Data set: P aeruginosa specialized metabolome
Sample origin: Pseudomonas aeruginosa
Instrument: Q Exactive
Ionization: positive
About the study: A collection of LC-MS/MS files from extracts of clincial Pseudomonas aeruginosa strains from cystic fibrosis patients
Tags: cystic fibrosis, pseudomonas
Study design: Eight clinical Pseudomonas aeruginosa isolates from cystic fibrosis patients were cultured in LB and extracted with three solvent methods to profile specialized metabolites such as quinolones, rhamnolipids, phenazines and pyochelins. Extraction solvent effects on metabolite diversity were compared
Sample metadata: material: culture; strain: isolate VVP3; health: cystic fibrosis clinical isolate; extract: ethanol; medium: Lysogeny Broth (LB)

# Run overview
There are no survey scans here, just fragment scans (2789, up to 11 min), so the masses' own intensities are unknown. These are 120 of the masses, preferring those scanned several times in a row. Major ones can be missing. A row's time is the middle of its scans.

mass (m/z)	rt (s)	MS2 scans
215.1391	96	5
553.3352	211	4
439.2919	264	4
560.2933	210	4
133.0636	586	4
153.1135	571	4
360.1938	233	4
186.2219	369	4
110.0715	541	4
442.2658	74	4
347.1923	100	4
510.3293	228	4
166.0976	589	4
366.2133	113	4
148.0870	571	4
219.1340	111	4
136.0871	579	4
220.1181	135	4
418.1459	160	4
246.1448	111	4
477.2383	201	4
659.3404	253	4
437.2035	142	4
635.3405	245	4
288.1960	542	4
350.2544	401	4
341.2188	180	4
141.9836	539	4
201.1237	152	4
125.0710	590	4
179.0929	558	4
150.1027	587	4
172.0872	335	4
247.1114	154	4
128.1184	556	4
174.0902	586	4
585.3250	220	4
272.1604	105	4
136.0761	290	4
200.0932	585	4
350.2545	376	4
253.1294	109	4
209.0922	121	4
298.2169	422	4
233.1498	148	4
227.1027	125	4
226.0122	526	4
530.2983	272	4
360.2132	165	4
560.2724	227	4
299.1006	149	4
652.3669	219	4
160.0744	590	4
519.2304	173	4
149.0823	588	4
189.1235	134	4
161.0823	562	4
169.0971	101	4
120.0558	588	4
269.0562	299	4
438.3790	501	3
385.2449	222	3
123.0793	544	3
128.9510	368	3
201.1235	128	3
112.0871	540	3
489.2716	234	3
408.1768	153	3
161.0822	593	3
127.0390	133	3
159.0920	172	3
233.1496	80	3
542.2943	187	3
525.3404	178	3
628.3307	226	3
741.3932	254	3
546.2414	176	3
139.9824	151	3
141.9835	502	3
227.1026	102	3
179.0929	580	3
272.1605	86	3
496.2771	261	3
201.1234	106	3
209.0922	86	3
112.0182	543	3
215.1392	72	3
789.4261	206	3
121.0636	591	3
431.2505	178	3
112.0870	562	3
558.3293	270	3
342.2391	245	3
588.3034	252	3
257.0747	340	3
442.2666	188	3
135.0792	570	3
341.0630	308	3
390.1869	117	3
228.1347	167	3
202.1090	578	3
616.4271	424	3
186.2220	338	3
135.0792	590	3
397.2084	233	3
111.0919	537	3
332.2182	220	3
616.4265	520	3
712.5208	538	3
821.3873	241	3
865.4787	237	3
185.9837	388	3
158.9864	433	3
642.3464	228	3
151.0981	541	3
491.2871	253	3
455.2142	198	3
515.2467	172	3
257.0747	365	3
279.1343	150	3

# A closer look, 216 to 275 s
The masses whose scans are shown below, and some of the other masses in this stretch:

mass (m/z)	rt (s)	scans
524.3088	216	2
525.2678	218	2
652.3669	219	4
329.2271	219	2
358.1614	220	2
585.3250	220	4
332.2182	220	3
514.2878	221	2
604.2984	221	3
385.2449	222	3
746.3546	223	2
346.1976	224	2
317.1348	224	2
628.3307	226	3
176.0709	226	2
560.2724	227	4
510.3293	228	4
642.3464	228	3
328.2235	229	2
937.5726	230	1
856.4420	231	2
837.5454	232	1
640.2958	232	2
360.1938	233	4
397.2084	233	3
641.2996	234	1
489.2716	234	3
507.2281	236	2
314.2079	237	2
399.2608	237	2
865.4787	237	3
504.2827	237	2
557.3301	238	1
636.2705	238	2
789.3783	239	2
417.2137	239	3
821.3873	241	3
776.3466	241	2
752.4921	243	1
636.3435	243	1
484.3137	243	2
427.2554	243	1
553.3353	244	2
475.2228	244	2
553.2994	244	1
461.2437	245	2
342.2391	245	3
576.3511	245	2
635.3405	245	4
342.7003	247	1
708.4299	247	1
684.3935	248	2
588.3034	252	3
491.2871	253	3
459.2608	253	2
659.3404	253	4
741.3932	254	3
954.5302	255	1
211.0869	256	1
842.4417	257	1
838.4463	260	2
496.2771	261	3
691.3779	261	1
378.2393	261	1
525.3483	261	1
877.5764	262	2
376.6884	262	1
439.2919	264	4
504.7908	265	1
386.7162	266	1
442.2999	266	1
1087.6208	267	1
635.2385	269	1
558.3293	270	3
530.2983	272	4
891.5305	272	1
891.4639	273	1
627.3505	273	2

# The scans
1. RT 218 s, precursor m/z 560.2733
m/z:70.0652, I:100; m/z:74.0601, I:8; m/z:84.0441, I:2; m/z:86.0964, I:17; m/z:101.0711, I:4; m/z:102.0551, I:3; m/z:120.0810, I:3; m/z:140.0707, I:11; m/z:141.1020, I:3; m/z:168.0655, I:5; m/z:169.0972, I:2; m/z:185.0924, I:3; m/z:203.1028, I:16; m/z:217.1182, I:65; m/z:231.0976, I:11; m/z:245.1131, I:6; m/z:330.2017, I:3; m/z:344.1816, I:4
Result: Ion formula probably C27H38N5O8+. Confidence 0.58.
Peak assignments: m/z 70.0652 C4H8N+; m/z 74.0601 C3H8NO+; m/z 86.0964 C5H12N+; m/z 140.0707 C7H10NO2+; m/z 168.0655 C8H10NO3+; m/z 203.1028 C8H15N2O4+; m/z 217.1182 C9H17N2O4+; m/z 231.0976 C9H15N2O5+; m/z 245.1131 C10H17N2O5+

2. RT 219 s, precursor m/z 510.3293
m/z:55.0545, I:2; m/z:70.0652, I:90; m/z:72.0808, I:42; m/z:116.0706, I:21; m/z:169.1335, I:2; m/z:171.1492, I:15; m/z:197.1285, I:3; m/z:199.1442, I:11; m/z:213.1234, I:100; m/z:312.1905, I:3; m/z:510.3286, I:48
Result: Likely CC(C)C(N)C(=O)NC(C(=O)NC(C(=O)N1CCCC1C(=O)N1CCCC1C(=O)O)C(C)C)C(C)C or a close isomer (C25H43N5O6, [M+H]+). Confidence 0.80. Class: Polypeptides.
Peak assignments: m/z 70.0652 C4H8N+; m/z 72.0808 C4H10N+; m/z 116.0706 C5H10NO2+; m/z 171.1492 C9H19N2O+; m/z 199.1442 C10H19N2O2+; m/z 213.1234 C10H17N2O3+; m/z 510.3286 C25H44N5O6+ precursor

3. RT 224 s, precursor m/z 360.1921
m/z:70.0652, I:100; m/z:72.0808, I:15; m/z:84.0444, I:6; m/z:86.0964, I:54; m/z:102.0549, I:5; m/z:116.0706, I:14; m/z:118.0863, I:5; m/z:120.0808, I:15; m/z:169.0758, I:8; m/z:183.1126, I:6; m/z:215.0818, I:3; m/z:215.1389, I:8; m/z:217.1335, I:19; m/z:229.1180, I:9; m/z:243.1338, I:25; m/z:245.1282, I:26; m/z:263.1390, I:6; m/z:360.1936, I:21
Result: [M+H]+ of C19H25N3O4; a weak lead is Pro-Phe-Pro, O=C(NC(Cc1ccccc1)C(=O)N1CCCC1C(=O)O)C1CCCN1 or something close to it. This scan alone may not settle the call. Confidence 0.69.
Peak assignments: m/z 70.0652 C4H8N+; m/z 72.0808 C4H10N+; m/z 84.0444 C4H6NO+; m/z 86.0964 C5H12N+; m/z 102.0549 C4H8NO2+; m/z 116.0706 C5H10NO2+; m/z 118.0863 C5H12NO2+; m/z 120.0808 C8H10N+; m/z 169.0758 C11H9N2+ (C8H17NO4 lost); m/z 183.1126 C9H15N2O2+ (C10H11NO2 lost); m/z 215.1389 C10H19N2O3+ (C9H7NO lost); m/z 217.1335 C13H17N2O+ (C6H9NO3 lost); m/z 229.1180 C10H17N2O4+ (C9H9N lost); m/z 243.1338 C11H19N2O4+ (C8H7N lost); m/z 245.1282 C14H17N2O2+ (C5H9NO2 lost); m/z 263.1390 C14H19N2O3+ (C5H7NO lost); m/z 360.1936 C19H26N3O4+ precursor

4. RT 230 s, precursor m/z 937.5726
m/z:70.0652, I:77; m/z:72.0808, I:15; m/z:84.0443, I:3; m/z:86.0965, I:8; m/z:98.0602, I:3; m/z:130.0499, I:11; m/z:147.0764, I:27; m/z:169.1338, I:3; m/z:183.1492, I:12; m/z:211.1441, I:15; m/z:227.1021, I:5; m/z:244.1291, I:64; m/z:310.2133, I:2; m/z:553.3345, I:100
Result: By mass alone: 147.0764 C5H11N2O3+, 130.0499 C5H8NO3+, 86.0965 C5H12N+, 72.0808 C4H10N+, 70.0652 C4H8N+. No confident formula. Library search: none.

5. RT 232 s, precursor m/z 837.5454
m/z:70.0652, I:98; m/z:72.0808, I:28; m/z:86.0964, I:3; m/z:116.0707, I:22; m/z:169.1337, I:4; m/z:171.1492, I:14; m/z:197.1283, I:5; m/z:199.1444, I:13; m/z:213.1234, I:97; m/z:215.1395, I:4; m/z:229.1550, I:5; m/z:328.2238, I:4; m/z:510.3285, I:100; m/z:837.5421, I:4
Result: By mass alone: 171.1492 C9H19N2O+, 116.0707 C5H10NO2+, 72.0808 C4H10N+, 70.0652 C4H8N+. No confident formula. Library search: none.

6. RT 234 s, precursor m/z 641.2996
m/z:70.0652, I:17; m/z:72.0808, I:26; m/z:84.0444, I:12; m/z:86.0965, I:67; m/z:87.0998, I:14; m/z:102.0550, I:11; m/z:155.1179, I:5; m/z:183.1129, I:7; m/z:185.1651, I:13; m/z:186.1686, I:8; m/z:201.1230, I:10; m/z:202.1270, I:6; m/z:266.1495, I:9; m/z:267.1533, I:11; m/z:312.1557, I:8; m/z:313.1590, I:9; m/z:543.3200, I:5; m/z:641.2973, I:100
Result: Ion formula probably C25H47N5O12P+. What was isolated is the M+1 isotope of that ion. Confidence 0.71.

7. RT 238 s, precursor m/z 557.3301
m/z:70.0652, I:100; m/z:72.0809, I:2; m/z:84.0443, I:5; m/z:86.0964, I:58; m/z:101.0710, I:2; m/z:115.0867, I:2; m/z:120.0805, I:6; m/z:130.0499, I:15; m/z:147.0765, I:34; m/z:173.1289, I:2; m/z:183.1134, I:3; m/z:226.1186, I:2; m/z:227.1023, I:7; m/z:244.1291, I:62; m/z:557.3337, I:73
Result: By mass alone: 147.0765 C5H11N2O3+, 130.0499 C5H8NO3+, 120.0805 C8H10N+, 86.0964 C5H12N+, 84.0443 C4H6NO+, 70.0652 C4H8N+. Ranked ion formulas (unconfirmed): C25H45N6O8+, score 0.31. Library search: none.

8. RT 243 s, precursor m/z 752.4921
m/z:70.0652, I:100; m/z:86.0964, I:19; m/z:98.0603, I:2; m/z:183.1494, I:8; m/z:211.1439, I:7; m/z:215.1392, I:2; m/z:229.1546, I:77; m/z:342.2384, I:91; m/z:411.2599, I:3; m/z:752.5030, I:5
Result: By mass alone: 86.0964 C5H12N+, 70.0652 C4H8N+. Ranked ion formulas (unconfirmed): C36H70N3O13+, score 0.21. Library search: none.

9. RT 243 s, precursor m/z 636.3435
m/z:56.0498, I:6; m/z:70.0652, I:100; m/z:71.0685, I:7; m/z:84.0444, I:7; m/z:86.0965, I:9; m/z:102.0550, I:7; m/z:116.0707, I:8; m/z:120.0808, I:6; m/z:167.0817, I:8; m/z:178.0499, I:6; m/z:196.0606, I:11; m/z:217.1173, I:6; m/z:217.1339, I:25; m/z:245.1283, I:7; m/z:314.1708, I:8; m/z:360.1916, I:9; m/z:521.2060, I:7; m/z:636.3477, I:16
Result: C30H47N6O9+; most likely C30H46N6O9 as [M+H]+. No structure assigned. What was isolated is the M+1 isotope of that ion. Confidence 0.71.

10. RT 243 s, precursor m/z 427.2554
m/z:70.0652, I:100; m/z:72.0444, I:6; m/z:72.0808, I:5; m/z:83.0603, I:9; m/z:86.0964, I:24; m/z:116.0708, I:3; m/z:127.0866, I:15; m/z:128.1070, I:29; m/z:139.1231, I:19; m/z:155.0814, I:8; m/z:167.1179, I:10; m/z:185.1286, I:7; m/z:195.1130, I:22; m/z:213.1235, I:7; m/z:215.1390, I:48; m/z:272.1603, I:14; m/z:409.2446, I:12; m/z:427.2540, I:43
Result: C20H35N4O6+; most likely C20H34N4O6 as [M+H]+. No structure assigned. Confidence 0.89. Class: Polypeptides.
Peak assignments: m/z 70.0652 C4H8N+; m/z 72.0444 C3H6NO+; m/z 72.0808 C4H10N+; m/z 83.0603 C4H7N2+; m/z 86.0964 C5H12N+; m/z 127.0866 C6H11N2O+; m/z 128.1070 C7H14NO+; m/z 139.1231 C8H15N2+; m/z 155.0814 C7H11N2O2+; m/z 167.1179 C9H15N2O+; m/z 185.1286 C9H17N2O2+; m/z 195.1130 C10H15N2O2+; m/z 213.1235 C10H17N2O3+; m/z 215.1390 C10H19N2O3+; m/z 272.1603 C12H22N3O4+ (C8H13NO2 lost); m/z 409.2446 C20H33N4O5+ (H2O lost); m/z 427.2540 C20H35N4O6+ precursor
Chance of each structure for C20H34N4O6 [M+H]+: CC(=O)NC(CC(C)C)C(=O)NCC(=O)N1CCCC1C(=O)NC(C(=O)O)C(C)C (in silico) (0.12); not listed (0.88)

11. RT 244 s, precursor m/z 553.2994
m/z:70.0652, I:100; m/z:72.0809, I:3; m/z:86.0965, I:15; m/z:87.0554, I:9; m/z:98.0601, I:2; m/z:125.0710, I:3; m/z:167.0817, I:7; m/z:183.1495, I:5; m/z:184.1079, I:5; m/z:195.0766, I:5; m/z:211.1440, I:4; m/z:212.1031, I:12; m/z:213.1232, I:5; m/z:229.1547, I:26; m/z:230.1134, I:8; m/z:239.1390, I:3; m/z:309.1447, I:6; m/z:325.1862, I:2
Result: C25H41N6O8+; most likely C25H40N6O8 as [M+H]+. No structure assigned. Confidence 0.76.
Peak assignments: m/z 70.0652 C4H8N+; m/z 86.0965 C5H12N+; m/z 87.0554 C3H7N2O+; m/z 167.0817 C8H11N2O2+; m/z 183.1495 C10H19N2O+; m/z 184.1079 C8H14N3O2+; m/z 195.0766 C9H11N2O3+; m/z 212.1031 C9H14N3O3+; m/z 213.1232 C10H17N2O3+; m/z 229.1547 C11H21N2O3+; m/z 230.1134 C9H16N3O4+; m/z 309.1447 C15H21N2O5+

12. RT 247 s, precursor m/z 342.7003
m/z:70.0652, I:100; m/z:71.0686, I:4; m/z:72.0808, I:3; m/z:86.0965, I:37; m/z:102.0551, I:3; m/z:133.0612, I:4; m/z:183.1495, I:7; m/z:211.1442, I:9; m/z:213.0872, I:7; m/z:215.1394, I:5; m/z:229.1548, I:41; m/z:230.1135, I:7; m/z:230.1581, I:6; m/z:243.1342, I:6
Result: By mass alone: 86.0965 C5H12N+, 70.0652 C4H8N+. No confident formula. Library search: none.

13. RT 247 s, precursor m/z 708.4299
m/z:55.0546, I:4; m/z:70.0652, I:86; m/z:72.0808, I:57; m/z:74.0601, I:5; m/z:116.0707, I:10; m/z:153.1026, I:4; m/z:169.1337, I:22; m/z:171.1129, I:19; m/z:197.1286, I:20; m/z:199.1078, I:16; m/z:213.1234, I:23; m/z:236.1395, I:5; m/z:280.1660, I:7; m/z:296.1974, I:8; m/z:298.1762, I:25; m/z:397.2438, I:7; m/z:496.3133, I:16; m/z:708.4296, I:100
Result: [M+H]+ of C34H57N7O9; a weak lead is CC(C)C(NC(=O)C(NC(=O)C1CCCN1C(=O)C(N)C(C)O)C(C)C)C(=O)NC(C(=O)N1CCCC1C(=O)N1CCCC1C(=O)O)C(C)C or something close to it. Confidence 0.54. Class: Polypeptides.
Peak assignments: m/z 55.0546 C4H7+; m/z 70.0652 C4H8N+; m/z 72.0808 C4H10N+; m/z 74.0601 C3H8NO+; m/z 116.0707 C5H10NO2+; m/z 153.1026 C8H13N2O+; m/z 169.1337 C9H17N2O+; m/z 171.1129 C8H15N2O2+; m/z 197.1286 C10H17N2O2+; m/z 199.1078 C9H15N2O3+; m/z 213.1234 C10H17N2O3+; m/z 236.1395 C12H18N3O2+; m/z 280.1660 C14H22N3O3+; m/z 296.1974 C15H26N3O3+; m/z 298.1762 C14H24N3O4+; m/z 496.3133 C24H42N5O6+; m/z 708.4296 C34H58N7O9+ precursor

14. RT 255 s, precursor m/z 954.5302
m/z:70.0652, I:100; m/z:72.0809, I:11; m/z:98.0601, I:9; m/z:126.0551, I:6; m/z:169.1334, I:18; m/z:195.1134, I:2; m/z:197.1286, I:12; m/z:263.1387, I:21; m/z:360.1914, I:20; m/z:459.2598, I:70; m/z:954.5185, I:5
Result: By mass alone: 169.1334 C9H17N2O+, 126.0551 C6H8NO2+, 98.0601 C5H8NO+, 72.0809 C4H10N+, 70.0652 C4H8N+. No confident formula. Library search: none.

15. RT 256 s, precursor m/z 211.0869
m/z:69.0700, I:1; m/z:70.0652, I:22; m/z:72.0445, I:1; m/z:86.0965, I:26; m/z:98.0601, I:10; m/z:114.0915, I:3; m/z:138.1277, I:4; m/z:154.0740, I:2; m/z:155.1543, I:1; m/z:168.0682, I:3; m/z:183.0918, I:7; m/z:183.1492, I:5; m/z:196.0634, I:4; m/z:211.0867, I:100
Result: The ion is C13H11N2O+.

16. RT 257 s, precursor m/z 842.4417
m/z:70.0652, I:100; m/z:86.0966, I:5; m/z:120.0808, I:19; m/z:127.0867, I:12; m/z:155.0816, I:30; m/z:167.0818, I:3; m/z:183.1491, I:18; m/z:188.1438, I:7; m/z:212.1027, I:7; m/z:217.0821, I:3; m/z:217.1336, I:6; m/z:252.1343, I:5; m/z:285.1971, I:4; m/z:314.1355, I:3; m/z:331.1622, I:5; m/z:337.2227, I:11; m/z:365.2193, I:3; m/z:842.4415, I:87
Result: By mass alone: 155.0816 C7H11N2O2+, 127.0867 C6H11N2O+, 120.0808 C8H10N+, 70.0652 C4H8N+. No confident formula. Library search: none.

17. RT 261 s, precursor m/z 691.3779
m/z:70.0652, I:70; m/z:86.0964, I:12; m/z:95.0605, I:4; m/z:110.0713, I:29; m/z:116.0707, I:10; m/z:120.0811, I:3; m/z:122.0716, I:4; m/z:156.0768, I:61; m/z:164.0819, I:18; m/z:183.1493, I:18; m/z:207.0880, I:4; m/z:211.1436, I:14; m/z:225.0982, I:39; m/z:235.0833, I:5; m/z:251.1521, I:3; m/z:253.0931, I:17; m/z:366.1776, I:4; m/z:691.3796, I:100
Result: C32H51N8O9+; most likely C32H50N8O9 as [M+H]+. No structure assigned. Confidence 0.90. Class: Polypeptides.
Peak assignments: m/z 70.0652 C4H8N+; m/z 86.0964 C5H12N+; m/z 95.0605 C5H7N2+; m/z 110.0713 C5H8N3+; m/z 116.0707 C5H10NO2+; m/z 120.0811 C8H10N+; m/z 122.0716 C6H8N3+; m/z 156.0768 C6H10N3O2+; m/z 164.0819 C8H10N3O+; m/z 183.1493 C10H19N2O+; m/z 207.0880 C9H11N4O2+; m/z 211.1436 C11H19N2O2+; m/z 225.0982 C9H13N4O3+; m/z 235.0833 C10H11N4O3+; m/z 253.0931 C10H13N4O4+; m/z 366.1776 C16H24N5O5+; m/z 691.3796 C32H51N8O9+ precursor

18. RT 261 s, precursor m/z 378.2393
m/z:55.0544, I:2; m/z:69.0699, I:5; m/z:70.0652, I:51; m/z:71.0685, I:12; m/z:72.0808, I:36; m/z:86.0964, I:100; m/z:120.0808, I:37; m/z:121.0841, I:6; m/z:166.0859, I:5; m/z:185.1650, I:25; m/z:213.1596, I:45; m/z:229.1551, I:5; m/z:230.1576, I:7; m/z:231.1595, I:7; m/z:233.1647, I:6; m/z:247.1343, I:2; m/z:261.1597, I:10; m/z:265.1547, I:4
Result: [M+H]+ of C20H31N3O4; a weak lead is Leu-Val-Phe, CC(C)CC(N)C(=O)NC(C(=O)NC(Cc1ccccc1)C(=O)O)C(C)C or something close to it. Confidence 0.52. Class: Polypeptides.
Peak assignments: m/z 69.0699 C5H9+; m/z 70.0652 C4H8N+; m/z 72.0808 C4H10N+; m/z 86.0964 C5H12N+; m/z 120.0808 C8H10N+; m/z 166.0859 C9H12NO2+; m/z 185.1650 C10H21N2O+ (C10H11NO3 lost); m/z 213.1596 C11H21N2O2+ (C9H11NO2 lost); m/z 229.1551 C11H21N2O3+ (C9H11NO lost); m/z 231.1595 C12H23O4+ (C8H9N3 lost); m/z 233.1647 C14H21N2O+ (C6H11NO3 lost); m/z 261.1597 C15H21N2O2+ (C5H11NO2 lost)
Chance of each structure for C20H31N3O4 [M+H]+: Leu-Val-Phe, CC(C)CC(N)C(=O)NC(C(=O)NC(Cc1ccccc1)C(=O)O)C(C)C (0.18); Ile-Val-Phe, CCC(C)C(N)C(=O)NC(C(=O)NC(Cc1ccccc1)C(=O)O)C(C)C (0.09); Val-Ile-Phe, CCC(C)C(NC(=O)C(N)C(C)C)C(=O)NC(Cc1ccccc1)C(=O)O (0.03); not listed (0.70)

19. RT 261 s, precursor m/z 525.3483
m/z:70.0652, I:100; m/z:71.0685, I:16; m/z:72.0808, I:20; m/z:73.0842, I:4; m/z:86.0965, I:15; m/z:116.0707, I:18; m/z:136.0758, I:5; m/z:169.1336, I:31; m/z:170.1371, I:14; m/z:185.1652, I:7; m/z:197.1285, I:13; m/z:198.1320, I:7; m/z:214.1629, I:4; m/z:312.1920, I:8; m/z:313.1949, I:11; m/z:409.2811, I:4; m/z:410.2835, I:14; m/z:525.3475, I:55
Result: [M+H]+ of C26H45N5O6; a weak lead is CC(C)CC(NC(=O)C(N)C(C)C)C(=O)N1CCCC1C(=O)NC(C(=O)N1CCCC1C(=O)O)C(C)C or something close to it. What was isolated is the M+1 isotope of that ion. Confidence 0.51.

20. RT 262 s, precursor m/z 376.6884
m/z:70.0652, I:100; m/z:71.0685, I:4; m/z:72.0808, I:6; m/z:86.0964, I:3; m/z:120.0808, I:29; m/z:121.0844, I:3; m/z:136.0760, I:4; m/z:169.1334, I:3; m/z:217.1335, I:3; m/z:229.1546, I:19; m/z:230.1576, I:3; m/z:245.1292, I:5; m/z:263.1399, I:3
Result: By mass alone: 120.0808 C8H10N+, 72.0808 C4H10N+, 70.0652 C4H8N+. No confident formula. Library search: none.

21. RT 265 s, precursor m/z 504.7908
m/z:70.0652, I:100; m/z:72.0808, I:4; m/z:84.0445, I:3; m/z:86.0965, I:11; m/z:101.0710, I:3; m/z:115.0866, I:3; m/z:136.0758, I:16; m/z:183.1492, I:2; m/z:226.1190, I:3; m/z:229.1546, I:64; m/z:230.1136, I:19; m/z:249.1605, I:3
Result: By mass alone: 136.0758 C8H10NO+, 86.0965 C5H12N+, 70.0652 C4H8N+. No confident formula. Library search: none.

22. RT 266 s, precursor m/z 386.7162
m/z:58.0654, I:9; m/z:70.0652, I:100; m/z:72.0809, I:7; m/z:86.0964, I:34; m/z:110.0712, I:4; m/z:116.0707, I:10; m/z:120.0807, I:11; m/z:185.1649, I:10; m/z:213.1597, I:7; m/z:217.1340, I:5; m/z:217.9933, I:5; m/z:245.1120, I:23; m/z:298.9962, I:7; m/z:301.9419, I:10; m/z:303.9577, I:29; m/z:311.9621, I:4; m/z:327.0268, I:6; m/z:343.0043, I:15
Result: By mass alone: 120.0807 C8H10N+, 116.0707 C5H10NO2+, 86.0964 C5H12N+, 72.0809 C4H10N+, 70.0652 C4H8N+, 58.0654 C3H8N+. No confident formula. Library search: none.

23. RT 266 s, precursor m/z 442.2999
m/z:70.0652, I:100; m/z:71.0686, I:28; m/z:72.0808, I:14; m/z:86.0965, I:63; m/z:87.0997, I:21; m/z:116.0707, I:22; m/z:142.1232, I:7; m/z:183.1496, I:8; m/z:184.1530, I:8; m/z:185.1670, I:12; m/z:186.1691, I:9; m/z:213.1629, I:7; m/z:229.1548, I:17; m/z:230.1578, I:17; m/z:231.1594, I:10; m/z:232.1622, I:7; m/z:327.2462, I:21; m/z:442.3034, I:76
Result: By mass alone: 142.1232 C8H16NO+, 116.0707 C5H10NO2+, 86.0965 C5H12N+, 72.0808 C4H10N+, 70.0652 C4H8N+. Ranked ion formulas (unconfirmed): C24H44NO4S+, score 0.19. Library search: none.

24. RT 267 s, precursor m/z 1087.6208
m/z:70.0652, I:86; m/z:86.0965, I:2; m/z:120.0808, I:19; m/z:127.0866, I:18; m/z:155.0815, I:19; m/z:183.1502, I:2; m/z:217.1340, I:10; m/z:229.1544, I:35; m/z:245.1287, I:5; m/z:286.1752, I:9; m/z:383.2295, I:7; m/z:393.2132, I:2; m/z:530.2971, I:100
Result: The ion is C56H83N10O12+. Confidence 0.91.
Peak assignments: m/z 70.0652 C4H8N+; m/z 120.0808 C8H10N+; m/z 127.0866 C6H11N2O+; m/z 155.0815 C7H11N2O2+; m/z 217.1340 C13H17N2O+; m/z 229.1544 C11H21N2O3+; m/z 245.1287 C14H17N2O2+

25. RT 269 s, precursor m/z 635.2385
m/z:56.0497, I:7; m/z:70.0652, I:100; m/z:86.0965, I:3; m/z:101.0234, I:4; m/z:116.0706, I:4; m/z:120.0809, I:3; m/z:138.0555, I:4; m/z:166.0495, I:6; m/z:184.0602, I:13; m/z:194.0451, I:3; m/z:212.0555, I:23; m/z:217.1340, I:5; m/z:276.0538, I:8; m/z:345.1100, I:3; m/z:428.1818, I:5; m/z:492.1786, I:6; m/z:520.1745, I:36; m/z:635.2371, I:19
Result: C29H39N4O10S+; most likely C29H38N4O10S as [M+H]+. No structure assigned. Confidence 0.89.
Peak assignments: m/z 56.0497 C3H6N+; m/z 70.0652 C4H8N+; m/z 101.0234 C4H5O3+; m/z 166.0495 C8H8NO3+; m/z 184.0602 C8H10NO4+; m/z 212.0555 C9H10NO5+; m/z 217.1340 C13H17N2O+; m/z 276.0538 C10H14NO6S+; m/z 428.1818 C22H26N3O6+; m/z 492.1786 C23H30N3O7S+ (C6H9NO3 lost); m/z 520.1745 C24H30N3O8S+ (C5H9NO2 lost); m/z 635.2371 C29H39N4O10S+ precursor

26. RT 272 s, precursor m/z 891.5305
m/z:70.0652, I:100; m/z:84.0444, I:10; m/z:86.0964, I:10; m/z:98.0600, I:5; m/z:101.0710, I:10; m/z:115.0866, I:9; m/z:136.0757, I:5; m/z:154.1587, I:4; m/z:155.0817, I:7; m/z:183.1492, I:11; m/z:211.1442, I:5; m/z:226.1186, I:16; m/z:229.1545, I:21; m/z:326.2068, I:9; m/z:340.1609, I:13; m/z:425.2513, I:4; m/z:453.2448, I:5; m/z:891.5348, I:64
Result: [M+H]+ of C42H70N10O11; a weak lead is CCC(C)C(NC(=O)C(CC(N)=O)NC(=O)C(CCC(N)=O)NC(=O)C1CCCN1C(=O)C(N)CC(C)C)C(=O)N1CCCC1C(=O)N1CCCC1C(=O)NC(CC(C)C)C(=O)O or something close to it. Confidence 0.52.
Peak assignments: m/z 70.0652 C4H8N+; m/z 84.0444 C4H6NO+; m/z 86.0964 C5H12N+; m/z 98.0600 C5H8NO+; m/z 101.0710 C4H9N2O+; m/z 115.0866 C5H11N2O+; m/z 136.0757 C8H10NO+; m/z 154.1587 C10H20N+; m/z 155.0817 C7H11N2O2+; m/z 183.1492 C10H19N2O+; m/z 211.1442 C11H19N2O2+; m/z 226.1186 C10H16N3O3+; m/z 229.1545 C11H21N2O3+; m/z 326.2068 C16H28N3O4+; m/z 891.5348 C42H71N10O11+ precursor
Chance of each structure for C42H70N10O11 [M+H]+: CCC(C)C(NC(=O)C(CC(N)=O)NC(=O)C(CCC(N)=O)NC(=O)C1CCCN1C(=O)C(N)CC(C)C)C(=O)N1CCCC1C(=O)N1CCCC1C(=O)NC(CC(C)C)C(=O)O (0.35); not listed (0.65)

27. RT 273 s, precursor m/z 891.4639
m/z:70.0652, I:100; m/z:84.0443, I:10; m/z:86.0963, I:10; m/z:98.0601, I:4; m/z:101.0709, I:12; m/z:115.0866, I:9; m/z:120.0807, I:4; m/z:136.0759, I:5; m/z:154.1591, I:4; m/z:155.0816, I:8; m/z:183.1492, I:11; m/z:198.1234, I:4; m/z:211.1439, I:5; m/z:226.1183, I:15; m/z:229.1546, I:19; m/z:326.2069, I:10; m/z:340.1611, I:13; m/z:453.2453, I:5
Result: By mass alone: 155.0816 C7H11N2O2+, 115.0866 C5H11N2O+, 101.0709 C4H9N2O+, 86.0963 C5H12N+, 84.0443 C4H6NO+, 70.0652 C4H8N+. No confident formula. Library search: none.

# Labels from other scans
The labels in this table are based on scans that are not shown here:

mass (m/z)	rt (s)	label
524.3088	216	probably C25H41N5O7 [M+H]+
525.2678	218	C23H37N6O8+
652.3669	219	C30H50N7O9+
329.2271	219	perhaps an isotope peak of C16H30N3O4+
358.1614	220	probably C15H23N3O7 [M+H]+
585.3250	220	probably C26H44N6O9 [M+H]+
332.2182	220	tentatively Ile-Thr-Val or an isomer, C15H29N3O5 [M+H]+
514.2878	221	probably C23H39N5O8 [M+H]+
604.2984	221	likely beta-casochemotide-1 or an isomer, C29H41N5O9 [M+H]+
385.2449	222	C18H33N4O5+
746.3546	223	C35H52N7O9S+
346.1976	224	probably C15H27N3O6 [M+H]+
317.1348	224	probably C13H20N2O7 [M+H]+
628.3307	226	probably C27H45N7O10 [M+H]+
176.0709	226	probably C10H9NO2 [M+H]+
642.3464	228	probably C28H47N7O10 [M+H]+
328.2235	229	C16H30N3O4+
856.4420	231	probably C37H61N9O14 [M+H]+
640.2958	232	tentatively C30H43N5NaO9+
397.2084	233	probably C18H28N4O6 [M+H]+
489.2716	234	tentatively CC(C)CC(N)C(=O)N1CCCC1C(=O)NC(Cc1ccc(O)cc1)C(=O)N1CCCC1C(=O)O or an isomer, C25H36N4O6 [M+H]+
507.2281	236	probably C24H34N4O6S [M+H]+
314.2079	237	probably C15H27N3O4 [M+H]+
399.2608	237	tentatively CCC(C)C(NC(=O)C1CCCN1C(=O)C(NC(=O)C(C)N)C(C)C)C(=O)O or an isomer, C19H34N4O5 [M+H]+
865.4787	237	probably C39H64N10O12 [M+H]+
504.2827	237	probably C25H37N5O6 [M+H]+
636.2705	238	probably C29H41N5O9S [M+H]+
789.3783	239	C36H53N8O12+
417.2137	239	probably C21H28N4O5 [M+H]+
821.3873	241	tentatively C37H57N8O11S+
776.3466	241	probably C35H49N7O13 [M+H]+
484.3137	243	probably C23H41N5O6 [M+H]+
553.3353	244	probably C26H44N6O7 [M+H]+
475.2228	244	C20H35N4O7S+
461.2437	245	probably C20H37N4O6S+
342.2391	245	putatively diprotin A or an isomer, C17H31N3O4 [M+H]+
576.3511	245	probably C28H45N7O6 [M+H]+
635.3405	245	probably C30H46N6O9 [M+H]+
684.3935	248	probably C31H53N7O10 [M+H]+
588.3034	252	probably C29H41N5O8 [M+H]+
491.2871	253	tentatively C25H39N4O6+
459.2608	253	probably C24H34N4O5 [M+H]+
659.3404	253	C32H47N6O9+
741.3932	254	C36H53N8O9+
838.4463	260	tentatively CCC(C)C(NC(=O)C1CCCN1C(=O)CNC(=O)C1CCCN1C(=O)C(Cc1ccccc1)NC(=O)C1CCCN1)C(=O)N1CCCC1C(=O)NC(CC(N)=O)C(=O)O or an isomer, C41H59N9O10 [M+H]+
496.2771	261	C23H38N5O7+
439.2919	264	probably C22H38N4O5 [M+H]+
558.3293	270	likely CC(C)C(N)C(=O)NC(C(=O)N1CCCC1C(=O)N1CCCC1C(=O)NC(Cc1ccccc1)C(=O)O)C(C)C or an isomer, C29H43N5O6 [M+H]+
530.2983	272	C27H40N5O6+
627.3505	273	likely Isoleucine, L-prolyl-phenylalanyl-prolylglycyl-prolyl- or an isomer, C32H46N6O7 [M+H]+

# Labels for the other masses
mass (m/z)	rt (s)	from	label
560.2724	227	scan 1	tentatively C27H38N5O8+
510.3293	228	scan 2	likely CC(C)C(N)C(=O)NC(C(=O)NC(C(=O)N1CCCC1C(=O)N1CCCC1C(=O)O)C(C)C)C(C)C or an isomer, C25H43N5O6 [M+H]+
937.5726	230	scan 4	unlabelled
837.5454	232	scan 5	unlabelled
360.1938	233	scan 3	tentatively Pro-Phe-Pro or an isomer, C19H25N3O4 [M+H]+
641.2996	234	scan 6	perhaps an isotope peak of C25H47N5O12P+
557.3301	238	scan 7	unlabelled
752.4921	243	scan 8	unlabelled
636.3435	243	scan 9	perhaps an isotope peak of C30H47N6O9+
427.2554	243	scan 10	probably C20H34N4O6 [M+H]+
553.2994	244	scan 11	probably C25H40N6O8 [M+H]+
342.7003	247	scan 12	unlabelled
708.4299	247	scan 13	tentatively CC(C)C(NC(=O)C(NC(=O)C1CCCN1C(=O)C(N)C(C)O)C(C)C)C(=O)NC(C(=O)N1CCCC1C(=O)N1CCCC1C(=O)O)C(C)C or an isomer, C34H57N7O9 [M+H]+
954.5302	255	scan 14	unlabelled
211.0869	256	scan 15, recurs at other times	probably C13H11N2O+ (perhaps background, or a peak's tail)
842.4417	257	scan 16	unlabelled
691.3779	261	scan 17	probably C32H50N8O9 [M+H]+
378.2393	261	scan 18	tentatively Leu-Val-Phe or an isomer, C20H31N3O4 [M+H]+
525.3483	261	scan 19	perhaps an isotope peak of C26H46N5O6+
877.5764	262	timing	probably [2M+H]+ of the molecule that gives 439.2919 (C22H38N4O5)
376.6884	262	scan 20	unlabelled
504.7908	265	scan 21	unlabelled
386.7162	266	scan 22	unlabelled
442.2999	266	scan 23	unlabelled
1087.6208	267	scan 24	C56H83N10O12+
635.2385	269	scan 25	probably C29H38N4O10S [M+H]+
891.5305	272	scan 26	tentatively CCC(C)C(NC(=O)C(CC(N)=O)NC(=O)C(CCC(N)=O)NC(=O)C1CCCN1C(=O)C(N)CC(C)C)C(=O)N1CCCC1C(=O)N1CCCC1C(=O)NC(CC(C)C)C(=O)O or an isomer, C42H70N10O11 [M+H]+
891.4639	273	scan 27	unlabelled

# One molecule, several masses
- At 264 s, 2 masses probably come from one molecule, C22H38N4O5: 439.2919 [M+H]+ and 877.5764 [2M+H]+.